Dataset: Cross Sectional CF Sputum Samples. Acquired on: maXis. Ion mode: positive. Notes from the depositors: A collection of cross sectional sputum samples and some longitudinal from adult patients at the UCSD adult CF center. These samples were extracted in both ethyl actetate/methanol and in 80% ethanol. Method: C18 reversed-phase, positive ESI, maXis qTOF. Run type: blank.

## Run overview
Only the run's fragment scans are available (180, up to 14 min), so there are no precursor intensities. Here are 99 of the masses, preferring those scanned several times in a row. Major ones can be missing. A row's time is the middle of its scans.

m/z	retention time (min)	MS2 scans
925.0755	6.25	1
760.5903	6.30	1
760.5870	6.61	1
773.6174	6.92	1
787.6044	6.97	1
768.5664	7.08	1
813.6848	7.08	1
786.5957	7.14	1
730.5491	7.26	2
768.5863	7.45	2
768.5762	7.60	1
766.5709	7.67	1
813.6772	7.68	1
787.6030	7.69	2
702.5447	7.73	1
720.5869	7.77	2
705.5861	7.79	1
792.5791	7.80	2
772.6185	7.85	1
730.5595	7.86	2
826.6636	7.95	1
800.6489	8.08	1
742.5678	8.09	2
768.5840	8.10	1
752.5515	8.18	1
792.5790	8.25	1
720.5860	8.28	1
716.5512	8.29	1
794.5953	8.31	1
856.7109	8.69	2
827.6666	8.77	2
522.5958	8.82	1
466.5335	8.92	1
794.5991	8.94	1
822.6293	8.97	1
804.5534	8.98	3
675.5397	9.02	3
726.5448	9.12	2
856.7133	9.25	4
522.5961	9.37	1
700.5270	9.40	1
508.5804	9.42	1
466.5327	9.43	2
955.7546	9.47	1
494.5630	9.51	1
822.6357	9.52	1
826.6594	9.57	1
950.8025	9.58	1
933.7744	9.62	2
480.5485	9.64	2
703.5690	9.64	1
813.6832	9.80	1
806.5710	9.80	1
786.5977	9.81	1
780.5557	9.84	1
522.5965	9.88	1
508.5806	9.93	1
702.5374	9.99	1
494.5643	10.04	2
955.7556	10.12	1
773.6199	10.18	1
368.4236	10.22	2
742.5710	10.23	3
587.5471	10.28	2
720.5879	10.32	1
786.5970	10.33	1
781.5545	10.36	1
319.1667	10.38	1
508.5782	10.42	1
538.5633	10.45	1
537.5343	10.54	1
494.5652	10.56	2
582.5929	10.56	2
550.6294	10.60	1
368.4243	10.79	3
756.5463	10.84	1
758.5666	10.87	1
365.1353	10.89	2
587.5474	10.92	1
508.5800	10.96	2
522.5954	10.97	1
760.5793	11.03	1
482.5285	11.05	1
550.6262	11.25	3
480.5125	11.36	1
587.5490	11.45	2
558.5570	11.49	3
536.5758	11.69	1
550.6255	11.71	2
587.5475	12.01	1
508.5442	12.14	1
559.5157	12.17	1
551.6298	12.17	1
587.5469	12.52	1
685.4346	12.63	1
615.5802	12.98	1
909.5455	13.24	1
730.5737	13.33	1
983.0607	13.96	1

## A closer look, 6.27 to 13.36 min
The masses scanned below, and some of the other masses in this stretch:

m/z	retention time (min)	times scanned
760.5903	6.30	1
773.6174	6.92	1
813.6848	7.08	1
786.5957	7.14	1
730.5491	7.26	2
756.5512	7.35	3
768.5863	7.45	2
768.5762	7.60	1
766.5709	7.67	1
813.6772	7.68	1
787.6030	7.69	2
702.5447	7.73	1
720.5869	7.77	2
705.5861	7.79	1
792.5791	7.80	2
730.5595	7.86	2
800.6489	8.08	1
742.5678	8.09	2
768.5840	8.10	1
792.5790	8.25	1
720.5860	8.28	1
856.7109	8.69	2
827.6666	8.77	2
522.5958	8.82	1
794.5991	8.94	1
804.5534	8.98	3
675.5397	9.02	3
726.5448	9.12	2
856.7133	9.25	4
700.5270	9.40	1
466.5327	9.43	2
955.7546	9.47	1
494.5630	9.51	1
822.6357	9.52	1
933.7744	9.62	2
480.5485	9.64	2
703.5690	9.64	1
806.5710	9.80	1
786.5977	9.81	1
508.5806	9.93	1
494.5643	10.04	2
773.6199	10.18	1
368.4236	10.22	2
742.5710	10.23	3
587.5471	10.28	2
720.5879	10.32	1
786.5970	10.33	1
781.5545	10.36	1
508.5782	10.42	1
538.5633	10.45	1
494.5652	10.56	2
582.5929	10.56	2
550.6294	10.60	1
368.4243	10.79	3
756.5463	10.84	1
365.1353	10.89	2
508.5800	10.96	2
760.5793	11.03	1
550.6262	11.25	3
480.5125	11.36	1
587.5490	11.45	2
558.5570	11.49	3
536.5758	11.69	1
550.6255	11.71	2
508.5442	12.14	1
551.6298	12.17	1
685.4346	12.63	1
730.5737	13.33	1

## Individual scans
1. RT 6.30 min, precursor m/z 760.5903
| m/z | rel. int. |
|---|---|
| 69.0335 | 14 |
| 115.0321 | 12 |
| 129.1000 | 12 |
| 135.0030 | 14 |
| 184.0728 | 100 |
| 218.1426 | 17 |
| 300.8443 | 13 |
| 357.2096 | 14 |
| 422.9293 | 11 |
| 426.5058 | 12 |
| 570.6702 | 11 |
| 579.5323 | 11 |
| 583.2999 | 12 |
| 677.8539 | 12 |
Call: Best ion formula, uncertain: C42H83NO8P+. A better scan would help confirm this.

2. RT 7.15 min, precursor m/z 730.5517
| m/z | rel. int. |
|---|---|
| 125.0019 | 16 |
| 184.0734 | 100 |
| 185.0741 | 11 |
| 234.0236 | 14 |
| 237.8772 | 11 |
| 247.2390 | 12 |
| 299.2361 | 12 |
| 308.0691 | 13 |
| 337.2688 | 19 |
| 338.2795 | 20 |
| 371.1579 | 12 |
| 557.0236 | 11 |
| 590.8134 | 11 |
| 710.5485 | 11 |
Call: Losses from the precursor: HF to 710.5485.

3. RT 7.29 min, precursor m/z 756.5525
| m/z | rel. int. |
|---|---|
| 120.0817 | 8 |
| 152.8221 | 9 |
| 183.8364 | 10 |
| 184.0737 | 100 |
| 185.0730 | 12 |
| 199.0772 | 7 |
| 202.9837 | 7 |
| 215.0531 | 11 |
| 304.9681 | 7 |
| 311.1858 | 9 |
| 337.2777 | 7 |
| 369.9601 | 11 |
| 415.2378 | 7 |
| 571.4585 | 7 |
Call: Likely the lipid PC 34:3 (C42H78NO8P, [M+H]+).
Annotated peaks: 120.0817 C8H10N+ | 311.1858 C17H27O5+ | 415.2378 C25H36O3P+

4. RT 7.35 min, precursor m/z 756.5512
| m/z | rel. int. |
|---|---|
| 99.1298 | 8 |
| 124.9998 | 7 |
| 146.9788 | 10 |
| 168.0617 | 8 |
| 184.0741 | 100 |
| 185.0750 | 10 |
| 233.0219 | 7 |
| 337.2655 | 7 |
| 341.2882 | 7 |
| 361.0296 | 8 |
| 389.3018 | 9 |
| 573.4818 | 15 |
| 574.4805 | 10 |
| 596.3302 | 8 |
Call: Likely formula C42H78NO8P ([M+H]+, ion C42H79NO8P+).
Annotated peaks: 124.9998 C2H6O4P+ | 574.4805 C36H64NO4+

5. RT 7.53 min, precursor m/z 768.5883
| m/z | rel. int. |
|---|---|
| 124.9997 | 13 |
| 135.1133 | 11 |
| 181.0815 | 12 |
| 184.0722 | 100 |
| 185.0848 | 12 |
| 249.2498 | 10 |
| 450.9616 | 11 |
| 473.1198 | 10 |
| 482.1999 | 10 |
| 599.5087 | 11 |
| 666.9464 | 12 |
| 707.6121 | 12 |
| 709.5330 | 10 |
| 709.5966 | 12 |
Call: Likely the lipid PC O-36:4 (C44H82NO7P, [M+H]+).
Annotated peaks: 124.9997 C2H6O4P+

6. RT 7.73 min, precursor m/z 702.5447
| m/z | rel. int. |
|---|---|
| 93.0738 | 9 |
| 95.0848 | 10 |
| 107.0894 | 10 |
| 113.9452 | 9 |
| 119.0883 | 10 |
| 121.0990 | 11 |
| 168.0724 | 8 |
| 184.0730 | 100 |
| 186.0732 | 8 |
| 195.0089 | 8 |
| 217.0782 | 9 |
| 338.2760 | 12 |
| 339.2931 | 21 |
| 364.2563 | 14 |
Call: Best ion formula, uncertain: C39H77NO7P+.
Annotated peaks: 95.0848 C7H11+ | 339.2931 C24H37N+•

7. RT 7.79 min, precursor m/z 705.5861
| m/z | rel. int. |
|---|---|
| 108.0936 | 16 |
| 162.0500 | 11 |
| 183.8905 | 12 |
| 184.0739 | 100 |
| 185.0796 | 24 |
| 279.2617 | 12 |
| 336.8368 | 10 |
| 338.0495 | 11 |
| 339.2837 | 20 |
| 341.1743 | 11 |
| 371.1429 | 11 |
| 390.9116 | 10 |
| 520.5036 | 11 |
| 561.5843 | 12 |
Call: sphingomyelin; SM 34:0;O2; C39H81N2O6P; [M+H]+.
Annotated peaks: 520.5036 C38H64+•

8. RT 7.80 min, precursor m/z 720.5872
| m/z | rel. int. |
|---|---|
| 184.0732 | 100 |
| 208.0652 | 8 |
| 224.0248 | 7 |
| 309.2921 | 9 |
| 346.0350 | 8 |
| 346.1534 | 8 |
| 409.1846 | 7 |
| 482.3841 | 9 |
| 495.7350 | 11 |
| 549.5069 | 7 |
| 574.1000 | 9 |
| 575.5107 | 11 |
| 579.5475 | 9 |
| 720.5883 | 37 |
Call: Likely the lipid PC O-32:0 (C40H82NO7P, [M+H]+).

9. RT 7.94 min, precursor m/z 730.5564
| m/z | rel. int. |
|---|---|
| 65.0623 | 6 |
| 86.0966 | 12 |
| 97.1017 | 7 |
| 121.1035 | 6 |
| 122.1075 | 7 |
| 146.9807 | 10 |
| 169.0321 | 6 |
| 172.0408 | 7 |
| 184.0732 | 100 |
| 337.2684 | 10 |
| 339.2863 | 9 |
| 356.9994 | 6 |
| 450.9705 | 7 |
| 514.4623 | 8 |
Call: Fragments with one fitting formula: 97.1017 C7H13+, 86.0966 C5H12N+.

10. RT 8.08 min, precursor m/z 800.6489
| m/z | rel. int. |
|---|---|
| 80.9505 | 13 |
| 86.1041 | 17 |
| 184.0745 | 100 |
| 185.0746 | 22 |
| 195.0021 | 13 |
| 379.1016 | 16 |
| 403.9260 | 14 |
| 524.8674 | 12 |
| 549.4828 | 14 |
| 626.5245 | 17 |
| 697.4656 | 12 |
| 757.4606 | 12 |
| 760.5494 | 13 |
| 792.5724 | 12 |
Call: Best ion formula, uncertain: C46H91NO7P+. A better scan would help confirm this.

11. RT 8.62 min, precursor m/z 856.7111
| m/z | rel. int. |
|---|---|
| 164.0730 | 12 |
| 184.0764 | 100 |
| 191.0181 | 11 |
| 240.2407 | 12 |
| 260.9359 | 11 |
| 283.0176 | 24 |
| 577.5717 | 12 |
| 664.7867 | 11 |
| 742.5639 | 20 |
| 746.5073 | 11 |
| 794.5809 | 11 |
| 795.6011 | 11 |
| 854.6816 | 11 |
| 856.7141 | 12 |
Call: Best ion formula, uncertain: C50H99NO7P+. A better scan would help confirm this.

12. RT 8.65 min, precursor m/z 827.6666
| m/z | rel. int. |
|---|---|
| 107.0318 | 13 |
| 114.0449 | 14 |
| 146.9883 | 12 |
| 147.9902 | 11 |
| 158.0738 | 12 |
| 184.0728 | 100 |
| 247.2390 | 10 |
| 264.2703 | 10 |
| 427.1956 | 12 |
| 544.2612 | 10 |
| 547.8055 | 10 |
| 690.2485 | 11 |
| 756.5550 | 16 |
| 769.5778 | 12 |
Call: Best ion formula, uncertain: C47H92N2O7P+.
Annotated peaks: 247.2390 C13H31N2O2+ | 264.2703 C18H34N+

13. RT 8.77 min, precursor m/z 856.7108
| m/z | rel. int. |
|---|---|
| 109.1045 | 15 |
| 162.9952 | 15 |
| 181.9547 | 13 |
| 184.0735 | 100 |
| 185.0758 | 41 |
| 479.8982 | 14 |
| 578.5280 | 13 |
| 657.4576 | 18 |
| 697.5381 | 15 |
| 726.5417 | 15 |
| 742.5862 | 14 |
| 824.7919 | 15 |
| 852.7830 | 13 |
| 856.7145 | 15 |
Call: Level 3: PC O-42:2 | C50H98NO7P | [M+H]+.
Annotated peaks: 578.5280 C33H73NO4P+ | 697.5381 C40H76NO6P+• | 856.7145 C50H99NO7P+ (precursor)

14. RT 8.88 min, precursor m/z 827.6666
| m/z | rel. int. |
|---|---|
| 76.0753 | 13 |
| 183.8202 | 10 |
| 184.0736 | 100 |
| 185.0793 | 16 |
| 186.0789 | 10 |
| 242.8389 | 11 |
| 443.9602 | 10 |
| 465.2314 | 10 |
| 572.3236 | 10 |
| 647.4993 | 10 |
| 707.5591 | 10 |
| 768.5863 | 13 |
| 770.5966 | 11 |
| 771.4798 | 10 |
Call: A weak lead: PC O-40:3, C48H92NO7P, [M+H]+. The selected precursor is its M+1 isotope peak.

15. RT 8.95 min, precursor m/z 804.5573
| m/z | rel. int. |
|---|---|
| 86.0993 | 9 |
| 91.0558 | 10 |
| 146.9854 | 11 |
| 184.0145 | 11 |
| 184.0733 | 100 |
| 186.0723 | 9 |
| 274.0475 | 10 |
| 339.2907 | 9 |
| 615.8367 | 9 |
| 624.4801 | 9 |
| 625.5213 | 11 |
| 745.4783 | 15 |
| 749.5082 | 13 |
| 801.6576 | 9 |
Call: Best ion formula, uncertain: C46H79NO8P+.
Annotated peaks: 184.0145 C7H7NO3P+ | 274.0475 C10H13NO6P+ | 339.2907 C21H39O3+ | 745.4783 C43H70O8P+ | 749.5082 C43H74O8P+

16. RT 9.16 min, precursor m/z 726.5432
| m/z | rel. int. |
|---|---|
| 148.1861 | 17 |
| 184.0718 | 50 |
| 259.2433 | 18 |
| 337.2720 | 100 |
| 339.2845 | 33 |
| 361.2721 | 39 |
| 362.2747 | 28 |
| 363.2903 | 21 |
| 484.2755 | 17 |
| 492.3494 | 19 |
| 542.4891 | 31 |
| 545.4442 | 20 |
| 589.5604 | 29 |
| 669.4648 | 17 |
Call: Best ion formula, uncertain: C41H77NO7P+.
Annotated peaks: 259.2433 C19H31+ | 337.2720 C21H37O3+ | 361.2721 C23H37O3+ | 363.2903 C23H39O3+

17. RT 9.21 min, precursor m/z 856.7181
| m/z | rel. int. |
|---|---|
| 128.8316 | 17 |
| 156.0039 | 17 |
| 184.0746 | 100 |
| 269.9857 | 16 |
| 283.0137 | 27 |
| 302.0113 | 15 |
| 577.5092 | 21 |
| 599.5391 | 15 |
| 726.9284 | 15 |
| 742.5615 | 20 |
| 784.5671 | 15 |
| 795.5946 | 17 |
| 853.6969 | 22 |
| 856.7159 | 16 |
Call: Best ion formula, uncertain: C50H99NO7P+. A better scan would help confirm this.

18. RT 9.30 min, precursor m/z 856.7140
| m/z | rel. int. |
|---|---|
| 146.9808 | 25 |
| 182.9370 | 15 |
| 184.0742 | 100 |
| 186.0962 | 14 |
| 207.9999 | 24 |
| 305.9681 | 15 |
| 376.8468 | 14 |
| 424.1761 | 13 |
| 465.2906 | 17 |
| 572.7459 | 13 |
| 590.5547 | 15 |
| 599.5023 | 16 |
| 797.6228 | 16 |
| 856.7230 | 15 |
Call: Best ion formula, uncertain: C50H99NO7P+. A better scan would help confirm this.

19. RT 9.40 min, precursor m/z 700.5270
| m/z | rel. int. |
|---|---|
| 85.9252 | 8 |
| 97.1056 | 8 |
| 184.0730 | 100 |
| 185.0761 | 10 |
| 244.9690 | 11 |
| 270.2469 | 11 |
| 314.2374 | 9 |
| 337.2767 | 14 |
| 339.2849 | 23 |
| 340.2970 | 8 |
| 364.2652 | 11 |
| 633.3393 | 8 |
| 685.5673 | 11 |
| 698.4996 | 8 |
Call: Best ion formula, uncertain: C39H75NO7P+.
Annotated peaks: 337.2767 C24H35N+• | 364.2652 C25H34NO+

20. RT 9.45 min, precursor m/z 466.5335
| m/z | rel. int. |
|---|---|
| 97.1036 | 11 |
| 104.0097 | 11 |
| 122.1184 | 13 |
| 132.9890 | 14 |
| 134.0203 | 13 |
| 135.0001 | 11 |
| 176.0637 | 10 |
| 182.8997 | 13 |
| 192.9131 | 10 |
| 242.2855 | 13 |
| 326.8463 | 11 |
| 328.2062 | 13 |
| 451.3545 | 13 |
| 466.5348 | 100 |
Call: Best ion formula, uncertain: C32H68N+. A better scan would help confirm this.

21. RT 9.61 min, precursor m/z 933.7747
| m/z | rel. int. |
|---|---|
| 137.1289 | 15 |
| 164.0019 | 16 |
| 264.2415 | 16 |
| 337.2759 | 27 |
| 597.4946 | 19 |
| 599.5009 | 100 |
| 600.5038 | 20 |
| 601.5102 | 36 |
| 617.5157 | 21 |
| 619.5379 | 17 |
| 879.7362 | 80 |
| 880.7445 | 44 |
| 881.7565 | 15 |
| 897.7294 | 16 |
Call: Best ion formula, uncertain: C57H105O9+. A better scan would help confirm this.

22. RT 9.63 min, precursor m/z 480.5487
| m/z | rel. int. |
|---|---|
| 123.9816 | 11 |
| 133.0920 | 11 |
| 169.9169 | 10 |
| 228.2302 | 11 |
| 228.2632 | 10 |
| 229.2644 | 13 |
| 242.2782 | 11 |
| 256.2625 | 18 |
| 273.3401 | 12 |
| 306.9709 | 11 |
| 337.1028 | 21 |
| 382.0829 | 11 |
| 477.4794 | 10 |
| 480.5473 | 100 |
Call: Best ion formula, uncertain: C33H70N+. A better scan would help confirm this.

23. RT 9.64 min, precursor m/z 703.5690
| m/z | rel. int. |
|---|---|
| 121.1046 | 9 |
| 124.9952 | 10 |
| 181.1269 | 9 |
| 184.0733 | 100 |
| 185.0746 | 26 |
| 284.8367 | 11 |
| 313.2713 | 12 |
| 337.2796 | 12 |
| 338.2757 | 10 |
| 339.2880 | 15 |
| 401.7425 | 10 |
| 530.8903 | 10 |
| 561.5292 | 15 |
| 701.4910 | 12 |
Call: No annotation.

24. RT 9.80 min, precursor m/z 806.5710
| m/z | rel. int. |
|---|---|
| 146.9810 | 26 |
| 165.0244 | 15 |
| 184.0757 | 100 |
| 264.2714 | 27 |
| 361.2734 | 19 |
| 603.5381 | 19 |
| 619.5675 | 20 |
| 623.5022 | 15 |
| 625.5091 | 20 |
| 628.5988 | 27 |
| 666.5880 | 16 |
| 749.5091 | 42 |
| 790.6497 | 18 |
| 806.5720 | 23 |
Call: Best ion formula, uncertain: C46H81NO8P+.
Annotated peaks: 361.2734 C23H37O3+ | 619.5675 C40H75O4+ | 749.5091 C43H74O8P+ | 806.5720 C46H81NO8P+ (precursor)

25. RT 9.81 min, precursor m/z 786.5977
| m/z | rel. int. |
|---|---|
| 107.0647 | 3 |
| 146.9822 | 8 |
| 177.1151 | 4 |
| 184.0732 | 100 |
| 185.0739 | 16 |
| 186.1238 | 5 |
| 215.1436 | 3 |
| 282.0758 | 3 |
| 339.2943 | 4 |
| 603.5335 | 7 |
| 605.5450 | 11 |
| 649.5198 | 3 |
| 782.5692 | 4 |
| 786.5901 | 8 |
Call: The ion is C44H85NO8P+.
Annotated peaks: 603.5335 C39H71O4+

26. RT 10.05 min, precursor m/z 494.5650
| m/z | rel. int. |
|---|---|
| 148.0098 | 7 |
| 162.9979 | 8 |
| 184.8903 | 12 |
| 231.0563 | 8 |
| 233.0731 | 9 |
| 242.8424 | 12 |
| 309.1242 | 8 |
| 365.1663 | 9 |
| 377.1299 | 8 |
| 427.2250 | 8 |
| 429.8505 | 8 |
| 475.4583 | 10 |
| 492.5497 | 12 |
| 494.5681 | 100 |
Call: Best ion formula, uncertain: C34H72N+.

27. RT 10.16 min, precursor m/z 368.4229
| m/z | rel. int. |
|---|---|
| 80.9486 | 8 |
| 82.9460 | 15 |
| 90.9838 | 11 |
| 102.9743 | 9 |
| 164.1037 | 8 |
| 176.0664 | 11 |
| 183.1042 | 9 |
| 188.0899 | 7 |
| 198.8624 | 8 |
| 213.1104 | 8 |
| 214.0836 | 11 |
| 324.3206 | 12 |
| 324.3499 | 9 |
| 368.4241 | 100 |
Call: Best ion formula, uncertain: C25H54N+. A better scan would help confirm this.

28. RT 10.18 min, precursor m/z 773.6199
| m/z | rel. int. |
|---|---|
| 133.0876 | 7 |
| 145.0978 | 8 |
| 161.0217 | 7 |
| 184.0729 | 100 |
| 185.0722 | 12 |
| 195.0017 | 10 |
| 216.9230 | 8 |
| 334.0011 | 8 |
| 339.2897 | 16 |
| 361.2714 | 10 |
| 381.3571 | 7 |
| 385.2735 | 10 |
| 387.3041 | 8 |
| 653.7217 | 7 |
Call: Best ion formula, uncertain: C43H86N2O7P+. A better scan would help confirm this.
Annotated peaks: 145.0978 C6H13N2O2+ | 161.0217 C2H10O6P+ | 339.2897 C21H39O3+

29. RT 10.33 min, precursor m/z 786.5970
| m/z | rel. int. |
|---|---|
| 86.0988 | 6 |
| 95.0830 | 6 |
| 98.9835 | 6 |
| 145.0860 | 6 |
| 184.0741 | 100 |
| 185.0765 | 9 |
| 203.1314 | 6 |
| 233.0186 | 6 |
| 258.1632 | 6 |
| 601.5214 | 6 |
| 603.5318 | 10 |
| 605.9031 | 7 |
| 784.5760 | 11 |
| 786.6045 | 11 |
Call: The ion is C44H85NO8P+.
Annotated peaks: 98.9835 H4O4P+ | 145.0860 C7H13O3+ | 603.5318 C39H71O4+ | 786.6045 C44H85NO8P+ (precursor)

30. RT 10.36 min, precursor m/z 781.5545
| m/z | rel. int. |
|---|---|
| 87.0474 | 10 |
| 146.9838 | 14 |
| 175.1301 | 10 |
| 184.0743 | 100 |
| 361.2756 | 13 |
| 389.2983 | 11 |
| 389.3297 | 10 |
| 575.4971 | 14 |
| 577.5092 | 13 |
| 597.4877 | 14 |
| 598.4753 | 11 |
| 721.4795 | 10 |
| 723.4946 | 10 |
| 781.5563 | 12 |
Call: A weak lead: PC 36:5, C44H78NO8P, [M+H]+. The selected precursor is its M+1 isotope peak.

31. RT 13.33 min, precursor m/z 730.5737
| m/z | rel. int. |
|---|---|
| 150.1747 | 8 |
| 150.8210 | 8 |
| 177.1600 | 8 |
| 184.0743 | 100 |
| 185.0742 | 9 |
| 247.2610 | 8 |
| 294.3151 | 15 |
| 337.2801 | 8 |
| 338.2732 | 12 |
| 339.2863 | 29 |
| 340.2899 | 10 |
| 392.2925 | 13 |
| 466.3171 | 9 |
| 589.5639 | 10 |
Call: Best ion formula, uncertain: C41H81NO7P+.
Annotated peaks: 294.3151 C20H40N+ | 589.5639 C36H78O3P+

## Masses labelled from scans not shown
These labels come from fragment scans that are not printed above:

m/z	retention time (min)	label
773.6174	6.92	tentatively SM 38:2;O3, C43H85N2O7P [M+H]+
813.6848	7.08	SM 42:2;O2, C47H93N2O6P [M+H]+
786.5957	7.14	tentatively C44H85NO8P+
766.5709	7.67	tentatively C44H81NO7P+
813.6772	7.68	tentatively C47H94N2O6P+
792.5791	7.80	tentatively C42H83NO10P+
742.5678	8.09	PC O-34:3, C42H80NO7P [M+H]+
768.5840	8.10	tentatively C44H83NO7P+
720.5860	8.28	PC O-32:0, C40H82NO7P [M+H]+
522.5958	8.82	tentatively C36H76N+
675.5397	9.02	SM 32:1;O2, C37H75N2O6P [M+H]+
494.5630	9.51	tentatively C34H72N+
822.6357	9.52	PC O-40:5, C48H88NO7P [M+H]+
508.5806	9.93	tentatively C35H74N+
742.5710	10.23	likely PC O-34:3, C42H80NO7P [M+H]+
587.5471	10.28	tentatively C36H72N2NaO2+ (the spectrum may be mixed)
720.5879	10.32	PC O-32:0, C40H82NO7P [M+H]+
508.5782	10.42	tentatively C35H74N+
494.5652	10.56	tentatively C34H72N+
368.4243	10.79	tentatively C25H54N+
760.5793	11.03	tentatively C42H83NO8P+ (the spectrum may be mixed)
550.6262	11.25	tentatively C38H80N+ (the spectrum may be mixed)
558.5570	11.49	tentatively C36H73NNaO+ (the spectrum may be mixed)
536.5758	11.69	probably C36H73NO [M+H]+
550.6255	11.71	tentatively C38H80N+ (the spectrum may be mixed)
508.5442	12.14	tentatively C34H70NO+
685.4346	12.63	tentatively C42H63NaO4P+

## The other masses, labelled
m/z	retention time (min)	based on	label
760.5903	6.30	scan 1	tentatively C42H83NO8P+
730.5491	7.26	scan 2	unknown
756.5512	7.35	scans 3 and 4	likely PC 34:3, C42H78NO8P [M+H]+
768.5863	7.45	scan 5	likely PC O-36:4, C44H82NO7P [M+H]+
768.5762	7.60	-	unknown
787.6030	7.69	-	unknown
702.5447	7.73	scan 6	tentatively C39H77NO7P+
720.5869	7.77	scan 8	likely PC O-32:0, C40H82NO7P [M+H]+
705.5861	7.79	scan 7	SM 34:0;O2, C39H81N2O6P [M+H]+
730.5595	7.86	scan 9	unknown
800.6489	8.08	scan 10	tentatively C46H91NO7P+
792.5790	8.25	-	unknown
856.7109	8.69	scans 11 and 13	PC O-42:2, C50H98NO7P [M+H]+
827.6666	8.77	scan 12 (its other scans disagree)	tentatively C47H92N2O7P+
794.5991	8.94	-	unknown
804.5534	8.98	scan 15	tentatively C46H79NO8P+
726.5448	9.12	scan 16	tentatively C41H77NO7P+
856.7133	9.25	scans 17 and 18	tentatively C50H99NO7P+
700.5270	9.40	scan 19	tentatively C39H75NO7P+
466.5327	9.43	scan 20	tentatively C32H68N+
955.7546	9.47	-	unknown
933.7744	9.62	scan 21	tentatively C57H105O9+
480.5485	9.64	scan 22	tentatively C33H70N+
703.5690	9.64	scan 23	unknown
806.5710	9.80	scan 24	tentatively C46H81NO8P+
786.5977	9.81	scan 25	C44H85NO8P+
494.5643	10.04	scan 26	tentatively C34H72N+
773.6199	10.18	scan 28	tentatively C43H86N2O7P+
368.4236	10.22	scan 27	tentatively C25H54N+
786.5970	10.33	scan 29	C44H85NO8P+
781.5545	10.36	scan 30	perhaps an isotope peak of C44H79NO8P+
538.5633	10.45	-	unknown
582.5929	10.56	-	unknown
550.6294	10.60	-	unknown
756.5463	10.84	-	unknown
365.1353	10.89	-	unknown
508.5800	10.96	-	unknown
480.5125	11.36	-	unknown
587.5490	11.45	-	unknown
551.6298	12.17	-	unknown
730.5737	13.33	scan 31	tentatively C41H81NO7P+